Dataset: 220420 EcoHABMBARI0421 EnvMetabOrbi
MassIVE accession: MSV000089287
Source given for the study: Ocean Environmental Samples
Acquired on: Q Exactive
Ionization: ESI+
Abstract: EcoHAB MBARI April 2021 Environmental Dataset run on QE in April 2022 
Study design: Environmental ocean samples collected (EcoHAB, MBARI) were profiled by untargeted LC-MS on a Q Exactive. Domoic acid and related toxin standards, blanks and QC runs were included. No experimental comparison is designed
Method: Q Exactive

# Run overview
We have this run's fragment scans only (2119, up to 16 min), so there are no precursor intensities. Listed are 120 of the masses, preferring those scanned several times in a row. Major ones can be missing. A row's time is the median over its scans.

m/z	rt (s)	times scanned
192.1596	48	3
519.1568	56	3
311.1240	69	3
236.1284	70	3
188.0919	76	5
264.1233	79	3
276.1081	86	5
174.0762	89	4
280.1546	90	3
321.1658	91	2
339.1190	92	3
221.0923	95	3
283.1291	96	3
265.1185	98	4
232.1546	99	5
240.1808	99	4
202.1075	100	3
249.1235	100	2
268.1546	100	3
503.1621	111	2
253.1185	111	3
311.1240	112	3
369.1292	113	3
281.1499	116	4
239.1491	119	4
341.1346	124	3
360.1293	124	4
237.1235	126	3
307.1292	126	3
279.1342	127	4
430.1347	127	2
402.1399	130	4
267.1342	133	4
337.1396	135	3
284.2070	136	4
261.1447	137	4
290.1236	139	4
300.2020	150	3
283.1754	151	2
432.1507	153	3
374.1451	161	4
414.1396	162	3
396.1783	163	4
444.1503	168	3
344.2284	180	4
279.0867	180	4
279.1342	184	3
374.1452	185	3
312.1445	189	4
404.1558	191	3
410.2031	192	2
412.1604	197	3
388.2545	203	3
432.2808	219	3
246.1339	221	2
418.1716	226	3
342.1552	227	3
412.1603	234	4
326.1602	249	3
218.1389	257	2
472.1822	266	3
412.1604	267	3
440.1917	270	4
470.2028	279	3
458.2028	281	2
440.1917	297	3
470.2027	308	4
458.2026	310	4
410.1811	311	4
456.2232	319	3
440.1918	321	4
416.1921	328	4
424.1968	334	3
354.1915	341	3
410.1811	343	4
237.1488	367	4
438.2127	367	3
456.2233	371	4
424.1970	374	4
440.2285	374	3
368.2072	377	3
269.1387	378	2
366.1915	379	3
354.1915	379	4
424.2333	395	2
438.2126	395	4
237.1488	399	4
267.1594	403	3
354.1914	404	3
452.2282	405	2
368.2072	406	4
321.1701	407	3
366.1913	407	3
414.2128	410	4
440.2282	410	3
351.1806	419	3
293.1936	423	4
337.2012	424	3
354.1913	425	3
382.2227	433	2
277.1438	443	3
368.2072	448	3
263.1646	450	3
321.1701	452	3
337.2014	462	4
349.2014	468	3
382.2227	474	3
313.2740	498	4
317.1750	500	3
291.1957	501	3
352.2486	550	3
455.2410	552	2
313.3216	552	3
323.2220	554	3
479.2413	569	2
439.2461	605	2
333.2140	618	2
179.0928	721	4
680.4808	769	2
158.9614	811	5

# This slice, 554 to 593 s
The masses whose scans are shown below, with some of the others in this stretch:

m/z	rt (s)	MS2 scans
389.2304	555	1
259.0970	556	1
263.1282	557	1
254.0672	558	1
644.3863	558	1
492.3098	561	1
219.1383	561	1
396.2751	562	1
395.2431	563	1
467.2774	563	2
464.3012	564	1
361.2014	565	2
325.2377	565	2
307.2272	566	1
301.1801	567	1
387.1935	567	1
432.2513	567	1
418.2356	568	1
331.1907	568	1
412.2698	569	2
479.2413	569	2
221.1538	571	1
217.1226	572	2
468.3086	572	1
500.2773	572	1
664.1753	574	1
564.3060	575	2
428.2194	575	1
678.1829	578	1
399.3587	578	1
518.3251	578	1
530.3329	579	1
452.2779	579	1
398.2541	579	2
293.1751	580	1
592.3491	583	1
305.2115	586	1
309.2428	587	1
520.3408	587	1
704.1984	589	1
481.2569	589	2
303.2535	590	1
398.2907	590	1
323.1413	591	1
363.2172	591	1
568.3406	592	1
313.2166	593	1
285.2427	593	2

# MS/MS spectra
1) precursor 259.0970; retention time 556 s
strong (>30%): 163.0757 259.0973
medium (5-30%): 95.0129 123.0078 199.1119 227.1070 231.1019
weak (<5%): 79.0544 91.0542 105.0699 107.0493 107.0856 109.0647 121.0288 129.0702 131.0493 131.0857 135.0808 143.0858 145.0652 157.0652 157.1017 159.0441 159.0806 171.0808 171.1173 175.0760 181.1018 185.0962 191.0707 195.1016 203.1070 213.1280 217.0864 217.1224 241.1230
Composition C15H15O4+; not identified further.
Peak formulas, by exact mass:
- 95.0129 = C5H3O2+
- 163.0757 = C10H11O2+ (C5H4O2 lost)
- 231.1019 = C14H15O3+ (CO lost)
- 259.0973 = precursor

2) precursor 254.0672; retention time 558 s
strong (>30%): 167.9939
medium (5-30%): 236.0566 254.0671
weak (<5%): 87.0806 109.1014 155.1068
C12H16NOS2+; most likely C12H15NOS2 as [M+H]+. No structure assigned. Likely class: Benzothiazoles.
Peak formulas, by exact mass:
- 87.0806 = C5H11O+
- 167.9939 = C7H6NS2+ (C5H10O lost)
- 236.0566 = C12H14NS2+ (H2O lost)
- 254.0671 = precursor

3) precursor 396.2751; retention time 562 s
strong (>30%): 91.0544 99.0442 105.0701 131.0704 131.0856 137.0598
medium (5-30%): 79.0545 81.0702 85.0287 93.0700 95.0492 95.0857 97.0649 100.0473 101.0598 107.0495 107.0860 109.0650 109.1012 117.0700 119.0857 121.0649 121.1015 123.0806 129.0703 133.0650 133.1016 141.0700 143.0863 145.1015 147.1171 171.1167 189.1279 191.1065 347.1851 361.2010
C22H38NO5+; most likely C22H34O5 as [M+NH4]+. No structure assigned.
Peak formulas, by exact mass:
- 79.0545 = C6H7+
- 81.0702 = C6H9+
- 85.0287 = C4H5O2+
- 91.0544 = C7H7+
- 93.0700 = C7H9+
- 95.0492 = C6H7O+
- 95.0857 = C7H11+
- 97.0649 = C6H9O+
- 99.0442 = C5H7O2+
- 101.0598 = C5H9O2+
- 105.0701 = C8H9+
- 107.0495 = C7H7O+
- 107.0860 = C8H11+
- 109.0650 = C7H9O+
- 109.1012 = C8H13+
- 117.0700 = C9H9+
- 119.0857 = C9H11+
- 121.0649 = C8H9O+
- 121.1015 = C9H13+
- 123.0806 = C8H11O+
- 129.0703 = C10H9+
- 131.0704 = C6H11O3+
- 131.0856 = C10H11+
- 133.0650 = C9H9O+
- 133.1016 = C10H13+
- 137.0598 = C8H9O2+
- 141.0700 = C11H9+
- 143.0863 = C11H11+
- 145.1015 = C11H13+
- 147.1171 = C11H15+
- 171.1167 = C13H15+
- 189.1279 = C13H17O+
- 191.1065 = C12H15O2+

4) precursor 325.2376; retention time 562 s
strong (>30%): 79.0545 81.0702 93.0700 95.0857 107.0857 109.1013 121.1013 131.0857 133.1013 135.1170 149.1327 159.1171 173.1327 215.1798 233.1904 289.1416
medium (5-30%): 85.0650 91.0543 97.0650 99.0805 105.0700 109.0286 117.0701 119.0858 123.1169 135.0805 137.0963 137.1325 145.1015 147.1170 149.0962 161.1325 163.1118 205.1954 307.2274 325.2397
Likely the lipid MG 16:3 (C19H32O4, [M+H]+).
Peak formulas, by exact mass:
- 79.0545 = C6H7+
- 81.0702 = C6H9+
- 85.0650 = C5H9O+
- 91.0543 = C7H7+
- 93.0700 = C7H9+
- 95.0857 = C7H11+
- 97.0650 = C6H9O+
- 99.0805 = C6H11O+
- 105.0700 = C8H9+
- 107.0857 = C8H11+
- 109.0286 = C6H5O2+
- 109.1013 = C8H13+
- 117.0701 = C9H9+
- 119.0858 = C9H11+
- 121.1013 = C9H13+
- 123.1169 = C9H15+
- 131.0857 = C10H11+
- 133.1013 = C10H13+
- 135.0805 = C9H11O+
- 135.1170 = C10H15+
- 137.0963 = C9H13O+
- 137.1325 = C10H17+
- 145.1015 = C11H13+
- 147.1170 = C11H15+
- 149.0962 = C10H13O+
- 149.1327 = C11H17+
- 159.1171 = C12H15+
- 161.1325 = C12H17+
- 163.1118 = C11H15O+
- 173.1327 = C13H17+
- 205.1954 = C15H25+
- 215.1798 = C16H23+
- 233.1904 = C16H25O+ (C3H8O3 lost)
- 307.2274 = C19H31O3+ (H2O lost)
- 325.2397 = precursor

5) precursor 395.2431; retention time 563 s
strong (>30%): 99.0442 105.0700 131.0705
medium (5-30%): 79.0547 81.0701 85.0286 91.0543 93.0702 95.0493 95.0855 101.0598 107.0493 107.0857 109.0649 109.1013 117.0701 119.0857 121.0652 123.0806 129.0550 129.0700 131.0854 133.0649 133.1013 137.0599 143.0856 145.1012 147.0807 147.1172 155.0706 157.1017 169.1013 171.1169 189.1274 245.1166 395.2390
C22H35O6+; most likely C22H34O6 as [M+H]+. No structure assigned.
Peak formulas, by exact mass:
- 79.0547 = C6H7+
- 81.0701 = C6H9+
- 85.0286 = C4H5O2+
- 91.0543 = C7H7+
- 93.0702 = C7H9+
- 95.0493 = C6H7O+
- 95.0855 = C7H11+
- 99.0442 = C5H7O2+
- 101.0598 = C5H9O2+
- 105.0700 = C8H9+
- 107.0493 = C7H7O+
- 107.0857 = C8H11+
- 109.0649 = C7H9O+
- 109.1013 = C8H13+
- 117.0701 = C9H9+
- 119.0857 = C9H11+
- 121.0652 = C8H9O+
- 123.0806 = C8H11O+
- 129.0550 = C6H9O3+
- 129.0700 = C10H9+
- 131.0705 = C6H11O3+
- 131.0854 = C10H11+
- 133.0649 = C9H9O+
- 133.1013 = C10H13+
- 137.0599 = C8H9O2+
- 143.0856 = C11H11+
- 145.1012 = C11H13+
- 147.0807 = C10H11O+
- 147.1172 = C11H15+
- 155.0706 = C8H11O3+
- 157.1017 = C12H13+
- 169.1013 = C13H13+
- 171.1169 = C13H15+
- 189.1274 = C13H17O+
- 395.2390 = precursor

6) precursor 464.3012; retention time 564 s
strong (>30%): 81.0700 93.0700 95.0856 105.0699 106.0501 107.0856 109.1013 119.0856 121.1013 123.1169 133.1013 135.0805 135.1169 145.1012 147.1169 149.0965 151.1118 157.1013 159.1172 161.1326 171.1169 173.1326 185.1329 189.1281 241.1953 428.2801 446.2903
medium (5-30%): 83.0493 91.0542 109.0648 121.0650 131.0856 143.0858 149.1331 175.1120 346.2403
C26H42NO6+; most likely C26H41NO6 as [M+H]+. No structure assigned.
Peak formulas, by exact mass:
- 81.0700 = C6H9+
- 83.0493 = C5H7O+
- 91.0542 = C7H7+
- 93.0700 = C7H9+
- 95.0856 = C7H11+
- 105.0699 = C8H9+
- 106.0501 = C3H8NO3+
- 107.0856 = C8H11+
- 109.0648 = C7H9O+
- 109.1013 = C8H13+
- 119.0856 = C9H11+
- 121.0650 = C8H9O+
- 121.1013 = C9H13+
- 123.1169 = C9H15+
- 131.0856 = C10H11+
- 133.1013 = C10H13+
- 135.0805 = C9H11O+
- 135.1169 = C10H15+
- 143.0858 = C11H11+
- 145.1012 = C11H13+
- 147.1169 = C11H15+
- 149.0965 = C10H13O+
- 149.1331 = C11H17+
- 151.1118 = C10H15O+
- 157.1013 = C12H13+
- 159.1172 = C12H15+
- 161.1326 = C12H17+
- 171.1169 = C13H15+
- 173.1326 = C13H17+
- 175.1120 = C12H15O+
- 185.1329 = C14H17+
- 189.1281 = C13H17O+
- 241.1953 = C18H25+
- 428.2801 = C26H38NO4+ (2 H2O lost)
- 446.2903 = C26H40NO5+ (H2O lost)

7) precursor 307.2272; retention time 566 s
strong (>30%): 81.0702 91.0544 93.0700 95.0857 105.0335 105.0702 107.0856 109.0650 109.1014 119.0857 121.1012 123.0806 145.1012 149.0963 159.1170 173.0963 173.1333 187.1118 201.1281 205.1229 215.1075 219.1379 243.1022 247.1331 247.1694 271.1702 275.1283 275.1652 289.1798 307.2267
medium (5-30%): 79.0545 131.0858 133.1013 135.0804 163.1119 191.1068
Appears at about the same time as scan 4, and together they fit one molecule, C19H32O4, as [M+H]+ there and [M+H-H2O]+ here. The ion is then C19H31O3+.
Peak formulas, by exact mass:
- 79.0545 = C6H7+
- 81.0702 = C6H9+
- 91.0544 = C7H7+
- 93.0700 = C7H9+
- 95.0857 = C7H11+
- 105.0335 = C7H5O+
- 105.0702 = C8H9+
- 107.0856 = C8H11+
- 109.0650 = C7H9O+
- 109.1014 = C8H13+
- 119.0857 = C9H11+
- 121.1012 = C9H13+
- 123.0806 = C8H11O+
- 131.0858 = C10H11+
- 133.1013 = C10H13+
- 135.0804 = C9H11O+
- 145.1012 = C11H13+
- 149.0963 = C10H13O+
- 159.1170 = C12H15+
- 163.1119 = C11H15O+
- 173.1333 = C13H17+
- 191.1068 = C12H15O2+
- 205.1229 = C13H17O2+
- 219.1379 = C14H19O2+ (C5H12O lost)
- 247.1694 = C16H23O2+ (C3H8O lost)
- 307.2267 = precursor

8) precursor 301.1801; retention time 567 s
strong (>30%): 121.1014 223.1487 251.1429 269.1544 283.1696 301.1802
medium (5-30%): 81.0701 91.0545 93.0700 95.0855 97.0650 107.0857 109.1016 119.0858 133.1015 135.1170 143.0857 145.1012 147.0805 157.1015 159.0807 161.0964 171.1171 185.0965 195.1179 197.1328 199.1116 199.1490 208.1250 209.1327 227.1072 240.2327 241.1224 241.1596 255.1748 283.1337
Composition C19H25O3+; not identified further.
Peak formulas, by exact mass:
- 81.0701 = C6H9+
- 91.0545 = C7H7+
- 93.0700 = C7H9+
- 95.0855 = C7H11+
- 97.0650 = C6H9O+
- 107.0857 = C8H11+
- 109.1016 = C8H13+
- 119.0858 = C9H11+
- 121.1014 = C9H13+
- 133.1015 = C10H13+
- 135.1170 = C10H15+
- 143.0857 = C11H11+
- 145.1012 = C11H13+
- 147.0805 = C10H11O+
- 157.1015 = C12H13+
- 159.0807 = C11H11O+
- 161.0964 = C11H13O+
- 171.1171 = C13H15+
- 185.0965 = C13H13O+
- 195.1179 = C15H15+
- 197.1328 = C15H17+
- 199.1116 = C14H15O+
- 199.1490 = C15H19+
- 208.1250 = C16H16+•
- 209.1327 = C16H17+ (C3H8O3 lost)
- 223.1487 = C17H19+ (C2H6O3 lost)
- 227.1072 = C15H15O2+ (C4H10O lost)
- 241.1224 = C16H17O2+ (C3H8O lost)
- 241.1596 = C17H21O+ (C2H4O2 lost)
- 251.1429 = C18H19O+
- 255.1748 = C18H23O+ (CH2O2 lost)
- 269.1544 = C18H21O2+ (CH4O lost)
- 283.1696 = C19H23O2+ (H2O lost)
- 301.1802 = precursor

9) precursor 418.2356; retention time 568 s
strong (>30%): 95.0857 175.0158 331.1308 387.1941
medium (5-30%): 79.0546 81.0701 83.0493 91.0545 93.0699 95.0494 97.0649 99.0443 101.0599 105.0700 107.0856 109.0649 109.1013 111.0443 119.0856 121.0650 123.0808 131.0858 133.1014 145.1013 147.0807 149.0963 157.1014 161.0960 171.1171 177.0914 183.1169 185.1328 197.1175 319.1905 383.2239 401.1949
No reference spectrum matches. Ranked ion formulas (unconfirmed): C20H37NO6P+, score 0.67. Top candidate: [M+H]+ of C20H36NO6P. Assuming C20H37NO6P+: peaks explained: 387.1941 C19H32O6P+, 331.1308 C15H24O6P+, 197.1175 C11H17O3+, 185.1328 C14H17+, 183.1169 C14H15+, 177.0914 C11H13O2+, 175.0158 C6H8O4P+, 171.1171 C13H15+, 161.0960 C11H13O+, 157.1014 C12H13+, 149.0963 C10H13O+, 147.0807 C10H11O+, 145.1013 C11H13+, 133.1014 C10H13+, 131.0858 C10H11+, 123.0808 C8H11O+, 121.0650 C8H9O+, 119.0856 C9H11+, 111.0443 C6H7O2+, 109.1013 C8H13+, 109.0649 C7H9O+, 107.0856 C8H11+, 105.0700 C8H9+, 101.0599 C5H9O2+, 99.0443 C5H7O2+, 97.0649 C6H9O+, 95.0857 C7H11+, 95.0494 C6H7O+, 93.0699 C7H9+, 91.0545 C7H7+, 83.0493 C5H7O+, 81.0701 C6H9+, 79.0546 C6H7+. Mass differences fit CH5N to 387.1941.

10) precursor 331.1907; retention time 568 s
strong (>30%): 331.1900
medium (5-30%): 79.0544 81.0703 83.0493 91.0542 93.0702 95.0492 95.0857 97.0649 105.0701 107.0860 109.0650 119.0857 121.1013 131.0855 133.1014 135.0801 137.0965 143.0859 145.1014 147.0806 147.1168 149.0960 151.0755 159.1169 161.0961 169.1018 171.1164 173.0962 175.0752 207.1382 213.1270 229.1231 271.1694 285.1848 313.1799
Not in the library, but it fragments like 4-Androsten-11beta-ol-3,17-dione (CC12CC(O)C3C(CCC4=CC(=O)CCC43C)C1CCC2=O) offset by +27.9949 = +CO. (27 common, 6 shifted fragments) Formula C20H26O4, [M+H]+. The scaffold is a hypothesis.
Peak formulas, by exact mass:
- 79.0544 = C6H7+
- 81.0703 = C6H9+
- 83.0493 = C5H7O+
- 91.0542 = C7H7+
- 93.0702 = C7H9+
- 95.0492 = C6H7O+
- 95.0857 = C7H11+
- 97.0649 = C6H9O+
- 105.0701 = C8H9+
- 107.0860 = C8H11+
- 109.0650 = C7H9O+
- 119.0857 = C9H11+
- 121.1013 = C9H13+
- 131.0855 = C10H11+
- 133.1014 = C10H13+
- 135.0801 = C9H11O+
- 137.0965 = C9H13O+
- 143.0859 = C11H11+
- 145.1014 = C11H13+
- 147.0806 = C10H11O+
- 147.1168 = C11H15+
- 149.0960 = C10H13O+
- 151.0755 = C9H11O2+
- 159.1169 = C12H15+
- 161.0961 = C11H13O+
- 169.1018 = C13H13+
- 171.1164 = C13H15+
- 173.0962 = C12H13O+
- 175.0752 = C11H11O2+
- 213.1270 = C15H17O+
- 331.1900 = precursor

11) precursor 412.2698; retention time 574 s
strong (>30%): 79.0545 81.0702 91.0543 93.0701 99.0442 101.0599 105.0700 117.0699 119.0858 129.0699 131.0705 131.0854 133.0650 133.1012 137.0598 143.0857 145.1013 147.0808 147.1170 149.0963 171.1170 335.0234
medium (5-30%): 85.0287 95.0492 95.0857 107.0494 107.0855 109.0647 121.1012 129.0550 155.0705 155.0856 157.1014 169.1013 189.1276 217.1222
C22H38NO6+; most likely C22H34O6 as [M+NH4]+. No structure assigned.
Peak formulas, by exact mass:
- 79.0545 = C6H7+
- 81.0702 = C6H9+
- 85.0287 = C4H5O2+
- 91.0543 = C7H7+
- 93.0701 = C7H9+
- 95.0492 = C6H7O+
- 95.0857 = C7H11+
- 99.0442 = C5H7O2+
- 101.0599 = C5H9O2+
- 105.0700 = C8H9+
- 107.0494 = C7H7O+
- 107.0855 = C8H11+
- 109.0647 = C7H9O+
- 117.0699 = C9H9+
- 119.0858 = C9H11+
- 121.1012 = C9H13+
- 129.0550 = C6H9O3+
- 129.0699 = C10H9+
- 131.0705 = C6H11O3+
- 131.0854 = C10H11+
- 133.0650 = C9H9O+
- 133.1012 = C10H13+
- 137.0598 = C8H9O2+
- 143.0857 = C11H11+
- 145.1013 = C11H13+
- 147.0808 = C10H11O+
- 147.1170 = C11H15+
- 149.0963 = C10H13O+
- 155.0705 = C8H11O3+
- 155.0856 = C12H11+
- 157.1014 = C12H13+
- 169.1013 = C13H13+
- 171.1170 = C13H15+
- 189.1276 = C13H17O+
- 217.1222 = C14H17O2+

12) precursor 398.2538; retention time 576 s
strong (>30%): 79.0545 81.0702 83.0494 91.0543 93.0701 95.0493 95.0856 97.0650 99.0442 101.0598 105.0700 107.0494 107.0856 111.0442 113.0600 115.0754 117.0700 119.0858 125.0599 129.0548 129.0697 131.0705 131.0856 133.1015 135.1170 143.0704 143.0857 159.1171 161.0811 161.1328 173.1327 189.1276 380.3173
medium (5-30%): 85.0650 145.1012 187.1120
C21H36NO6+; most likely C21H32O6 as [M+NH4]+. No structure assigned.
Peak formulas, by exact mass:
- 79.0545 = C6H7+
- 81.0702 = C6H9+
- 83.0494 = C5H7O+
- 85.0650 = C5H9O+
- 91.0543 = C7H7+
- 93.0701 = C7H9+
- 95.0493 = C6H7O+
- 95.0856 = C7H11+
- 97.0650 = C6H9O+
- 99.0442 = C5H7O2+
- 101.0598 = C5H9O2+
- 105.0700 = C8H9+
- 107.0494 = C7H7O+
- 107.0856 = C8H11+
- 111.0442 = C6H7O2+
- 113.0600 = C6H9O2+
- 115.0754 = C6H11O2+
- 117.0700 = C9H9+
- 119.0858 = C9H11+
- 125.0599 = C7H9O2+
- 129.0548 = C6H9O3+
- 129.0697 = C10H9+
- 131.0705 = C6H11O3+
- 131.0856 = C10H11+
- 133.1015 = C10H13+
- 135.1170 = C10H15+
- 143.0704 = C7H11O3+
- 143.0857 = C11H11+
- 145.1012 = C11H13+
- 159.1171 = C12H15+
- 161.0811 = C7H13O4+
- 161.1328 = C12H17+
- 173.1327 = C13H17+
- 187.1120 = C13H15O+
- 189.1276 = C13H17O+

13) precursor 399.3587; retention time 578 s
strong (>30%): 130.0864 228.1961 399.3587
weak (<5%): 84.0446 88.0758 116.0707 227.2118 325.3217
C23H47N2O3+; most likely C23H46N2O3 as [M+H]+. No structure assigned. Likely class: Carboxylic acids and derivatives.
Peak formulas, by exact mass:
- 116.0707 = C5H10NO2+
- 130.0864 = C6H12NO2+
- 228.1961 = C13H26NO2+
- 399.3587 = precursor

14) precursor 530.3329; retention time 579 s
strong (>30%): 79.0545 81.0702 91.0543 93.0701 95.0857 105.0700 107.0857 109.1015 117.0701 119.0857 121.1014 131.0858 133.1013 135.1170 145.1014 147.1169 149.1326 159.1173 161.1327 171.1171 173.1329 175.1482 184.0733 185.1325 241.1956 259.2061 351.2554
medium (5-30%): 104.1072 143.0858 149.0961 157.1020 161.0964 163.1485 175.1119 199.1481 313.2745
Formula only (level 4): ion C27H48NO9+; adduct uncertain.
Peak formulas, by exact mass:
- 79.0545 = C6H7+
- 81.0702 = C6H9+
- 91.0543 = C7H7+
- 93.0701 = C7H9+
- 95.0857 = C7H11+
- 105.0700 = C8H9+
- 107.0857 = C8H11+
- 109.1015 = C8H13+
- 117.0701 = C9H9+
- 119.0857 = C9H11+
- 121.1014 = C9H13+
- 131.0858 = C10H11+
- 133.1013 = C10H13+
- 135.1170 = C10H15+
- 143.0858 = C11H11+
- 145.1014 = C11H13+
- 147.1169 = C11H15+
- 149.0961 = C10H13O+
- 149.1326 = C11H17+
- 157.1020 = C12H13+
- 159.1173 = C12H15+
- 161.0964 = C11H13O+
- 161.1327 = C12H17+
- 163.1485 = C12H19+
- 171.1171 = C13H15+
- 173.1329 = C13H17+
- 175.1119 = C12H15O+
- 175.1482 = C13H19+
- 185.1325 = C14H17+
- 199.1481 = C15H19+
- 241.1956 = C18H25+
- 259.2061 = C18H27O+
- 313.2745 = C19H37O3+
- 351.2554 = C24H33NO+•

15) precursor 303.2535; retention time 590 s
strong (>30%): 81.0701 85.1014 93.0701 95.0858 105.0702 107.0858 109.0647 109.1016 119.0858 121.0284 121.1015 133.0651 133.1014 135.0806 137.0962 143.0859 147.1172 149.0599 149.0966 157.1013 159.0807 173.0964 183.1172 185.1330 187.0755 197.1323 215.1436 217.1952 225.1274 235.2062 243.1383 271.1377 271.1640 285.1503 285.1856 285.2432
C17H35O4+; most likely C17H34O4 as [M+H]+. No structure assigned.
Peak formulas, by exact mass:
- 81.0701 = C6H9+
- 85.1014 = C6H13+
- 93.0701 = C7H9+
- 95.0858 = C7H11+
- 105.0702 = C8H9+
- 107.0858 = C8H11+
- 109.0647 = C7H9O+
- 109.1016 = C8H13+
- 119.0858 = C9H11+
- 121.1015 = C9H13+
- 133.1014 = C10H13+
- 135.0806 = C9H11O+
- 137.0962 = C9H13O+
- 147.1172 = C11H15+
- 149.0966 = C10H13O+
- 217.1952 = C16H25+
- 235.2062 = C16H27O+
- 285.2432 = C17H33O3+ (H2O lost)

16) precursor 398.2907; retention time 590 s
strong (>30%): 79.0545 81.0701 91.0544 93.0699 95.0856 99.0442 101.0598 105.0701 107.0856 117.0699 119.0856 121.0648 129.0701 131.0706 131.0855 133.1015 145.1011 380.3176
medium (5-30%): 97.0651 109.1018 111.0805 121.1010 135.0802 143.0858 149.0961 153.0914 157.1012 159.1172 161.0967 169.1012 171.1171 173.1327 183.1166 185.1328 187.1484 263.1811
C22H40NO5+; most likely C22H36O5 as [M+NH4]+. No structure assigned.
Peak formulas, by exact mass:
- 79.0545 = C6H7+
- 81.0701 = C6H9+
- 91.0544 = C7H7+
- 93.0699 = C7H9+
- 95.0856 = C7H11+
- 97.0651 = C6H9O+
- 99.0442 = C5H7O2+
- 101.0598 = C5H9O2+
- 105.0701 = C8H9+
- 107.0856 = C8H11+
- 109.1018 = C8H13+
- 111.0805 = C7H11O+
- 117.0699 = C9H9+
- 119.0856 = C9H11+
- 121.0648 = C8H9O+
- 121.1010 = C9H13+
- 129.0701 = C10H9+
- 131.0706 = C6H11O3+
- 131.0855 = C10H11+
- 133.1015 = C10H13+
- 135.0802 = C9H11O+
- 143.0858 = C11H11+
- 145.1011 = C11H13+
- 149.0961 = C10H13O+
- 153.0914 = C9H13O2+
- 157.1012 = C12H13+
- 159.1172 = C12H15+
- 161.0967 = C11H13O+
- 169.1012 = C13H13+
- 171.1171 = C13H15+
- 173.1327 = C13H17+
- 183.1166 = C14H15+
- 185.1328 = C14H17+
- 187.1484 = C14H19+

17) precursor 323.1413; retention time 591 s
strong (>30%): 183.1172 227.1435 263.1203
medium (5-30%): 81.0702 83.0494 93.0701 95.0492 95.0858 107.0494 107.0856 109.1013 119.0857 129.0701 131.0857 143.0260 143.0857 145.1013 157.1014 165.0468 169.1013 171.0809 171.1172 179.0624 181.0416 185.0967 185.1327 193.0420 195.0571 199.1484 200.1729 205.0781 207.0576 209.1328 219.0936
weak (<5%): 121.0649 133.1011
C18H24ClO3+; most likely C18H23ClO3 as [M+H]+. No structure assigned.
Peak formulas, by exact mass:
- 81.0702 = C6H9+
- 83.0494 = C5H7O+
- 93.0701 = C7H9+
- 95.0492 = C6H7O+
- 95.0858 = C7H11+
- 107.0494 = C7H7O+
- 107.0856 = C8H11+
- 109.1013 = C8H13+
- 119.0857 = C9H11+
- 121.0649 = C8H9O+
- 129.0701 = C10H9+
- 131.0857 = C10H11+
- 133.1011 = C10H13+
- 143.0260 = C7H8ClO+
- 143.0857 = C11H11+
- 145.1013 = C11H13+
- 157.1014 = C12H13+
- 165.0468 = C10H10Cl+
- 169.1013 = C13H13+
- 171.0809 = C12H11O+
- 171.1172 = C13H15+
- 179.0624 = C11H12Cl+
- 181.0416 = C10H10ClO+
- 183.1172 = C14H15+
- 185.0967 = C13H13O+
- 185.1327 = C14H17+
- 193.0420 = C11H10ClO+
- 195.0571 = C11H12ClO+
- 199.1484 = C15H19+
- 205.0781 = C13H14Cl+
- 207.0576 = C12H12ClO+
- 209.1328 = C16H17+
- 219.0936 = C14H16Cl+
- 227.1435 = C16H19O+ (C2H5ClO2 lost)
- 263.1203 = C16H20ClO+ (C2H4O2 lost)

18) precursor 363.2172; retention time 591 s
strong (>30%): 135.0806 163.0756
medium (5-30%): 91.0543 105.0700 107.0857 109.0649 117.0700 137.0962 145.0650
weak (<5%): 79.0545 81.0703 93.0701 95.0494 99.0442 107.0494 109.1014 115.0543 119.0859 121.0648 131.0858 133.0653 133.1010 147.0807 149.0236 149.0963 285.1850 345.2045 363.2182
C21H31O5+; most likely C21H30O5 as [M+H]+. No structure assigned.
Peak formulas, by exact mass:
- 79.0545 = C6H7+
- 91.0543 = C7H7+
- 105.0700 = C8H9+
- 107.0857 = C8H11+
- 109.0649 = C7H9O+
- 117.0700 = C9H9+
- 135.0806 = C9H11O+
- 137.0962 = C9H13O+
- 145.0650 = C10H9O+
- 163.0756 = C10H11O2+
- 363.2182 = precursor

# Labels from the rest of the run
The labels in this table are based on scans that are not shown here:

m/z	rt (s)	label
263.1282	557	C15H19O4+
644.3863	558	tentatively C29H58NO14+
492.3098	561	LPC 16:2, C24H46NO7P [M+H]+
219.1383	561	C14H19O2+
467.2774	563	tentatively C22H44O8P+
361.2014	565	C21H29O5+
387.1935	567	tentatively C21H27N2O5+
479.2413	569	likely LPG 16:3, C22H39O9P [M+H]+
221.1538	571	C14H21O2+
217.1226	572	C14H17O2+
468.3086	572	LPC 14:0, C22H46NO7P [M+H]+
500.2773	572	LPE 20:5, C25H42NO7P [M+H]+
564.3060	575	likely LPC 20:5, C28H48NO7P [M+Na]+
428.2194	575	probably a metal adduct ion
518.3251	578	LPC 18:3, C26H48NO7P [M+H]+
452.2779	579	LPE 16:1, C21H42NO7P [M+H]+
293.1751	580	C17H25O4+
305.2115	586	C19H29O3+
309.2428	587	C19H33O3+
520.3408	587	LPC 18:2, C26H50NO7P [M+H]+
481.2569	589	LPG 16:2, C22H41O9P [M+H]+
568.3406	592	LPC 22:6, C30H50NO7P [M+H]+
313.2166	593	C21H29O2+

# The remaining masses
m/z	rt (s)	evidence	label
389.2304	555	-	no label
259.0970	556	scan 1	C15H15O4+
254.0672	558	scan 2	probably C12H15NOS2 [M+H]+
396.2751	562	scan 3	probably C22H34O5 [M+NH4]+
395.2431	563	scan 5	probably C22H34O6 [M+H]+
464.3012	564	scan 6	probably C26H41NO6 [M+H]+
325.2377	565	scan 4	likely MG 16:3, C19H32O4 [M+H]+
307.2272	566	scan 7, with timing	probably [M+H-H2O]+ of the molecule that gives 325.2377 (likely MG 16:3)
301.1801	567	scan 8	C19H25O3+
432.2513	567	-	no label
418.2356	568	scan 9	no label
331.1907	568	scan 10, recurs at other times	probably C20H26O4 [M+H]+ (perhaps background, or a peak's tail)
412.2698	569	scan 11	probably C22H34O6 [M+NH4]+
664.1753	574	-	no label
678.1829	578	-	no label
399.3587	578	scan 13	probably C23H46N2O3 [M+H]+
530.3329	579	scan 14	C27H48NO9+
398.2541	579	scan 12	probably C21H32O6 [M+NH4]+
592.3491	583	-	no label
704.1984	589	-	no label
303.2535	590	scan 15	probably C17H34O4 [M+H]+
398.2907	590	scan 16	probably C22H36O5 [M+NH4]+
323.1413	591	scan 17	probably C18H23ClO3 [M+H]+
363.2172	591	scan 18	probably C21H30O5 [M+H]+
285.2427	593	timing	probably [M+H-H2O]+ of the molecule that gives 303.2535 (C17H34O4)

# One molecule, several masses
- At 565 s, 2 masses probably come from one molecule, likely MG 16:3 (C19H32O4): 325.2377 [M+H]+ and 307.2272 [M+H-H2O]+.
- At 590 s, 2 masses probably come from one molecule, C17H34O4: 303.2535 [M+H]+ and 285.2427 [M+H-H2O]+.